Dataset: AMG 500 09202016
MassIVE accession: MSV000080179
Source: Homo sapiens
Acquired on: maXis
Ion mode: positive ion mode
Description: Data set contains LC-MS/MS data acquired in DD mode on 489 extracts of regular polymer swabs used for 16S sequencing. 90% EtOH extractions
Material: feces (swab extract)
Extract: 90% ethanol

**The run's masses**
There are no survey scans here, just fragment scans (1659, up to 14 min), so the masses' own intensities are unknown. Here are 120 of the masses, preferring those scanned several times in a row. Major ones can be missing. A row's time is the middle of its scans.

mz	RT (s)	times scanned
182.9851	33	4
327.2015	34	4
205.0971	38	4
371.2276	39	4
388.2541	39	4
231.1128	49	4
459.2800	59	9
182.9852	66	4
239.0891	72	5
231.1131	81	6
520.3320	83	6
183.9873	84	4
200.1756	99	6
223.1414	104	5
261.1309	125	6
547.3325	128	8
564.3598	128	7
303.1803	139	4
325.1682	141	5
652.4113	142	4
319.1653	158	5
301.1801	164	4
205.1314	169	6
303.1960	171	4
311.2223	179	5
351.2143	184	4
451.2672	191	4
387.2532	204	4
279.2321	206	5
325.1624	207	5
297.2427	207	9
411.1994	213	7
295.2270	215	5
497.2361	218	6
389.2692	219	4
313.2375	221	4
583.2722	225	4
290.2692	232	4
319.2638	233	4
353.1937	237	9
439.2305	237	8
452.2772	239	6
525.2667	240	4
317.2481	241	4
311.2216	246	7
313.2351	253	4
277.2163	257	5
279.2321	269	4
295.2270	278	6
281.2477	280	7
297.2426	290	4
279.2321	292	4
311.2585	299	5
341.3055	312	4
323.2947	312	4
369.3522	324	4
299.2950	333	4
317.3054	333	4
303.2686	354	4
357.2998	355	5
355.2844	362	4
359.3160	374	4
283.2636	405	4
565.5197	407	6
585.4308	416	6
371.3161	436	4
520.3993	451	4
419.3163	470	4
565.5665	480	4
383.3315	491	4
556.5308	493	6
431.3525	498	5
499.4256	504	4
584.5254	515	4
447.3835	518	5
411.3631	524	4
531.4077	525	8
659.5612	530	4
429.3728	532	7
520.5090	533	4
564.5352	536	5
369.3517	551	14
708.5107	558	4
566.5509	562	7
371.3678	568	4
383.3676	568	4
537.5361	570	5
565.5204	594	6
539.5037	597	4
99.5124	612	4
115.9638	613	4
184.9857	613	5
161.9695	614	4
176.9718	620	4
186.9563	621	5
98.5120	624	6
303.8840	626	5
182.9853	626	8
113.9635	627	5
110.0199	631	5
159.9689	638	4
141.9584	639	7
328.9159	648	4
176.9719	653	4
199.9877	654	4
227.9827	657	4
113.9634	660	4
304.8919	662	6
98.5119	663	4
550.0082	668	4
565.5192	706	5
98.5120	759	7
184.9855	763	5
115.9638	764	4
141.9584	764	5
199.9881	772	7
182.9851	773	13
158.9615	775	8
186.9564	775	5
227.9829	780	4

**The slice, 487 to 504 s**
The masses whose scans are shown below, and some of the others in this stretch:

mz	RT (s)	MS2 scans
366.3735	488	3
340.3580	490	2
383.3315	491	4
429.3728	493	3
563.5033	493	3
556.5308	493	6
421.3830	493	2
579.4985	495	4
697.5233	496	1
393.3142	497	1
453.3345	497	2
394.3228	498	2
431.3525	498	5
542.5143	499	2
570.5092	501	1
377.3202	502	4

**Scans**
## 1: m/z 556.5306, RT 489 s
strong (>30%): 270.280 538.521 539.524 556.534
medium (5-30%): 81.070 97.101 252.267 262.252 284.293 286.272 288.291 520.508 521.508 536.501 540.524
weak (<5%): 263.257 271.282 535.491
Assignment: Precursor loses 2 H2O to 520.508. Small ions: 97.101 C7H13+, 81.070 C6H9+. No confident formula. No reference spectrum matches.

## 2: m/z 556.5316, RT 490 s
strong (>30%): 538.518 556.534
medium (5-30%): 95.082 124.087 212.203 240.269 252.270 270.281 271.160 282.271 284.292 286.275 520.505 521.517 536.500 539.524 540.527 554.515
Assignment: Likely formula C34H69NO4 ([M+H]+, ion C34H70NO4+). This scan alone may not settle the call. Estimated probability 0.84.
Assigned peaks:
240.269: C16H34N+
286.275: C17H36NO2+
538.518: C34H68NO3+ (H2O lost)
556.534: C34H70NO4+ (precursor)

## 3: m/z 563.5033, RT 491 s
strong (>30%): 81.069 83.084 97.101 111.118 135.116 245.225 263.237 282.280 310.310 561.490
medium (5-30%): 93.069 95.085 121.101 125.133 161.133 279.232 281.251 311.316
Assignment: Tentative composition C36H67O4+.

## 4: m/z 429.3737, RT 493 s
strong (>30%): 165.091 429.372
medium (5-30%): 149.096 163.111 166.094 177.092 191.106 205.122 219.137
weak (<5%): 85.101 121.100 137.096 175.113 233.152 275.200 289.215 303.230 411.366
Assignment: Composition C29H49O2+; not identified further. Estimated probability 0.99.
Assigned peaks:
85.101: C6H13+
121.100: C9H13+
137.096: C9H13O+
149.096: C10H13O+
163.111: C11H15O+
165.091: C10H13O2+
191.106: C12H15O2+
205.122: C13H17O2+
219.137: C14H19O2+
233.152: C15H21O2+
275.200: C18H27O2+
289.215: C19H29O2+
429.372: C29H49O2+ (precursor)

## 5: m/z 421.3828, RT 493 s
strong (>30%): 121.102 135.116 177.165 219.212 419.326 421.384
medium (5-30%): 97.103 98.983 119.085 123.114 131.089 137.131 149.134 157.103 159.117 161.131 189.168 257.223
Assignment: Tentative composition C31H49+.

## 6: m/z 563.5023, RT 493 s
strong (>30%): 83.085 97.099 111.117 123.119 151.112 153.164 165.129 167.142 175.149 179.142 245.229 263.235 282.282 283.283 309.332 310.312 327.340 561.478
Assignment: Tentative composition C36H67O4+. This scan alone may not settle the call. Much of the strong signal is not assigned to this ion.

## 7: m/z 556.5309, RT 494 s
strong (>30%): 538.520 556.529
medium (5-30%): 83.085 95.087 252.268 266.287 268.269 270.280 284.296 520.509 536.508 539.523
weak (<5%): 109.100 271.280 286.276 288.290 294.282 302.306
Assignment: Likely formula C34H69NO4 ([M+H]+, ion C34H70NO4+). Estimated probability 0.96. Class: Sphingolipids.
Assigned peaks:
83.085: C6H11+
252.268: C17H34N+
270.280: C17H36NO+
288.290: C17H38NO2+
520.509: C34H66NO2+ (2 H2O lost)
538.520: C34H68NO3+ (H2O lost)

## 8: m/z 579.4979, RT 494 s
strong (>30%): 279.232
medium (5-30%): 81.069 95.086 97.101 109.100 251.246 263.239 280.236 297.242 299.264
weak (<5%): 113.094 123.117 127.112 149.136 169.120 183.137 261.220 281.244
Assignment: Small ions: 97.101 C7H13+, 95.086 C7H11+. No confident formula. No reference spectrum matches.

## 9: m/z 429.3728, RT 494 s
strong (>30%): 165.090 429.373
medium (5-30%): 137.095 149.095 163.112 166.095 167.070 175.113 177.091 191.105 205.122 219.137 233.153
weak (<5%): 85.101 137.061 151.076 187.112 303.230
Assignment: Composition C29H49O2+; not identified further. Estimated probability 0.98. Class: Prenol lipids.
Assigned peaks:
85.101: C6H13+
137.095: C9H13O+
149.095: C10H13O+
151.076: C9H11O2+
163.112: C11H15O+
165.090: C10H13O2+
177.091: C11H13O2+
187.112: C13H15O+
191.105: C12H15O2+
205.122: C13H17O2+
233.153: C15H21O2+
303.230: C20H31O2+
429.373: C29H49O2+ (precursor)
Candidates for C29H48O2 [M+H]+, with the chance of each:
Cc1c(C)c2c(c(C)c1O)CCC(C)(C=CCC(C)CCCC(C)CCCC(C)C)O2 (26%)
something else (74%)

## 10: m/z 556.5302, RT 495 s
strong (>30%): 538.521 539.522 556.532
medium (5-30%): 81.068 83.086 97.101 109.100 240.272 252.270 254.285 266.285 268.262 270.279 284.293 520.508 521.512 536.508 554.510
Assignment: Probably Cer 34:0;O3, C34H69NO4, as [M+H]+. Estimated probability 0.82.
Assigned peaks:
83.086: C6H11+
97.101: C7H13+
109.100: C8H13+
266.285: C18H36N+
270.279: C17H36NO+
520.508: C34H66NO2+ (2 H2O lost)
538.521: C34H68NO3+ (H2O lost)
556.532: C34H70NO4+ (precursor)

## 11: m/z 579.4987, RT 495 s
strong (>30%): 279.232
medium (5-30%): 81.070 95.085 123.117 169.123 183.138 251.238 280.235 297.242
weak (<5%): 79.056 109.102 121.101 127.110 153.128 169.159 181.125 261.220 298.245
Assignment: Ranked ion formulas (unconfirmed): C36H67O5+, score 0.85. If right, neutral C36H66O5, [M+H]+. Assuming C36H67O5+: peaks explained: 297.242 C18H33O3+, 279.232 C18H31O2+, 183.138 C11H19O2+, 169.123 C10H17O2+, 123.117 C9H15+, 121.101 C9H13+, 95.085 C7H11+, 81.070 C6H9+. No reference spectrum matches.

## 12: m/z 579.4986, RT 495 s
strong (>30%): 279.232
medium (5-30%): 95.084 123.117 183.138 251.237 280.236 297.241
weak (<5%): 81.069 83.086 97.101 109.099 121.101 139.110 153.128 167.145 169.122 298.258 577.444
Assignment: Ranked ion formulas (unconfirmed): C36H67O5+, score 0.86. If right, neutral C36H66O5, [M+H]+. Assuming C36H67O5+: fragments: 297.241 C18H33O3+, 279.232 C18H31O2+, 251.237 C17H31O+, 183.138 C11H19O2+, 169.122 C10H17O2+, 123.117 C9H15+, 97.101 C7H13+, 83.086 C6H11+. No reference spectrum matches.

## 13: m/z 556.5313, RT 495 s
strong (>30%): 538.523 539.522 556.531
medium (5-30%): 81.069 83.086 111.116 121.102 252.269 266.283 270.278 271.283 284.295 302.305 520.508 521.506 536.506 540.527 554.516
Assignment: Composition C34H70NO4+; not identified further.

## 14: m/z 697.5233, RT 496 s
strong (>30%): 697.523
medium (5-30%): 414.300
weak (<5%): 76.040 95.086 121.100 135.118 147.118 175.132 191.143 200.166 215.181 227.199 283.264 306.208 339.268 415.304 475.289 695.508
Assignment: Tentative composition C38H74NaO9+. Another ion of the same compound would help confirm this.

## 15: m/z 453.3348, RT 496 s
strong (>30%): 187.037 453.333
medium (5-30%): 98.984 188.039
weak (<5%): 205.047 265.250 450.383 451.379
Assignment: Tentative composition C28H46NaO3+. Estimated probability 0.58.
Assigned peaks:
187.037: C9H8NaO3+
453.333: C28H46NaO3+ (precursor)
Candidates for C28H46O3 [M+Na]+, with the chance of each:
Cc1c(O)cc2c(c1C=O)OC(C)(CCCC(C)CCCC(C)CCCC(C)C)CC2 (11%)
Cc1cc(O)c(C=O)c2c1OC(C)(CCCC(C)CCCC(C)CCCC(C)C)CC2 (10%)
CC(=O)c1c(O)ccc2c1OC(C)(CCCC(C)CCCC(C)CCCC(C)C)CC2 (6%)
CC(=O)c1cc2c(cc1O)OC(C)(CCCC(C)CCCC(C)CCCC(C)C)CC2 (4%)
something else (69%)

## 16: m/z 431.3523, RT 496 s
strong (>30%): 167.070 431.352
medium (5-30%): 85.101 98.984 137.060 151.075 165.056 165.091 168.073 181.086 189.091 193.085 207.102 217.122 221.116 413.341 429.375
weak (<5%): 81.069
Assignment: Tentative composition C28H47O3+. This scan alone may not settle the call. Estimated probability 0.82.
Assigned peaks:
81.069: C6H9+
85.101: C6H13+
137.060: C8H9O2+
151.075: C9H11O2+
165.091: C10H13O2+
167.070: C9H11O3+
181.086: C10H13O3+
189.091: C12H13O2+
193.085: C11H13O3+
207.102: C12H15O3+
217.122: C14H17O2+
221.116: C13H17O3+
413.341: C28H45O2+ (H2O lost)
431.352: C28H47O3+ (precursor)

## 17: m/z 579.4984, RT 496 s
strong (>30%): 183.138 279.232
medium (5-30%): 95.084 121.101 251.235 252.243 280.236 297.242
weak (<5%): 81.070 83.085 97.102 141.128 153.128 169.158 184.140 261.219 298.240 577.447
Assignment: Ranked ion formulas (unconfirmed): C36H67O5+, score 0.83. If right, neutral C36H66O5, [M+H]+. Assuming C36H67O5+: assigned product ions: 297.242 C18H33O3+, 279.232 C18H31O2+, 183.138 C11H19O2+, 153.128 C10H17O+, 141.128 C9H17O+, 121.101 C9H13+. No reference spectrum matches.

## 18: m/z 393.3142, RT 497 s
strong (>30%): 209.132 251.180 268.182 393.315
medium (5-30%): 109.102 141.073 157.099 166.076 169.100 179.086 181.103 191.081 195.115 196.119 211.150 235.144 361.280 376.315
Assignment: Tentative composition C28H41O+. This scan alone may not settle the call.

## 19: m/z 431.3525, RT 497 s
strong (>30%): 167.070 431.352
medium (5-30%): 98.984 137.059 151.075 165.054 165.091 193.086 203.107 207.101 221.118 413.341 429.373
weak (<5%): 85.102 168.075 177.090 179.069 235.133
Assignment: Composition C28H47O3+; not identified further. Estimated probability 0.99.
Assigned peaks:
85.102: C6H13+
137.059: C8H9O2+
151.075: C9H11O2+
165.054: C9H9O3+
165.091: C10H13O2+
167.070: C9H11O3+
177.090: C11H13O2+
193.086: C11H13O3+
203.107: C13H15O2+
207.101: C12H15O3+
221.118: C13H17O3+
235.133: C14H19O3+
413.341: C28H45O2+ (H2O lost)
431.352: C28H47O3+ (precursor)

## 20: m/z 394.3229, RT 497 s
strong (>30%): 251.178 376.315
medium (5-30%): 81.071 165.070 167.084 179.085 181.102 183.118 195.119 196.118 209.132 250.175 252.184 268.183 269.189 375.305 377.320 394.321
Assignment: No confident formula. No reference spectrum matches.

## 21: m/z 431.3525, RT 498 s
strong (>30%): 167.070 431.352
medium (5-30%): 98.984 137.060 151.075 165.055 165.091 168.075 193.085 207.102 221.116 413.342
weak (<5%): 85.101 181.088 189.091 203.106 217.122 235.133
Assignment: Composition C28H47O3+; not identified further. Estimated probability 0.99.
Assigned peaks:
85.101: C6H13+
137.060: C8H9O2+
151.075: C9H11O2+
165.055: C9H9O3+
165.091: C10H13O2+
167.070: C9H11O3+
189.091: C12H13O2+
193.085: C11H13O3+
203.106: C13H15O2+
207.102: C12H15O3+
217.122: C14H17O2+
221.116: C13H17O3+
235.133: C14H19O3+
413.342: C28H45O2+ (H2O lost)
431.352: C28H47O3+ (precursor)

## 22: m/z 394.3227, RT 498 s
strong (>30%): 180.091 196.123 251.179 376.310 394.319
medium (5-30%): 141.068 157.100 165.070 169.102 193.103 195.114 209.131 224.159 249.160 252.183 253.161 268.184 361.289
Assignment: Precursor loses H2O to 376.310. Small ions: 165.070 C13H9+, 157.100 C12H13+. No confident formula. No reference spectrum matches.

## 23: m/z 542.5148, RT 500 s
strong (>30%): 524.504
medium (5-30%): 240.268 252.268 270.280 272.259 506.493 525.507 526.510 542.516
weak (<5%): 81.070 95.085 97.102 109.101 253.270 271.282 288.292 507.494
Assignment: Likely formula C33H67NO4 ([M+H]+, ion C33H68NO4+). Estimated probability 1.00. Class: Sphingolipids.
Assigned peaks:
240.268: C16H34N+
252.268: C17H34N+
272.259: C16H34NO2+
506.493: C33H64NO2+ (2 H2O lost)
524.504: C33H66NO3+ (H2O lost)
542.516: C33H68NO4+ (precursor)

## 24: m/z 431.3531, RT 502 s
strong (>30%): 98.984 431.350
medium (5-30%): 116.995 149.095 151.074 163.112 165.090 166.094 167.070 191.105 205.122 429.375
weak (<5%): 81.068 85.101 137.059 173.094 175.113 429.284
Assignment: Tentative composition C28H47O3+. This scan alone may not settle the call. Much of the strong signal is not assigned to this ion.

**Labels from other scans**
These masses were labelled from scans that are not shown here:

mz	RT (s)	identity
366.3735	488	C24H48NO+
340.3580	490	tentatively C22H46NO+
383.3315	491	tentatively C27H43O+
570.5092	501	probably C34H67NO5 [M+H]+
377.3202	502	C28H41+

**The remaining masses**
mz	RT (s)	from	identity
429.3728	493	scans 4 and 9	C29H49O2+
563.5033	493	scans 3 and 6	tentatively C36H67O4+
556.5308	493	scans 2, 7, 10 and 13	likely Cer 34:0;O3, C34H69NO4 [M+H]+
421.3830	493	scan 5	tentatively C31H49+
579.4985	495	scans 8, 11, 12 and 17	no label
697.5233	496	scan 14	tentatively C38H74NaO9+
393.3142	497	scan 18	tentatively C28H41O+
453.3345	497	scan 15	tentatively C28H46NaO3+
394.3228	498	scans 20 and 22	no label
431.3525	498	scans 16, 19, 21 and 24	tentatively C28H47O3+
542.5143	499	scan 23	probably C33H67NO4 [M+H]+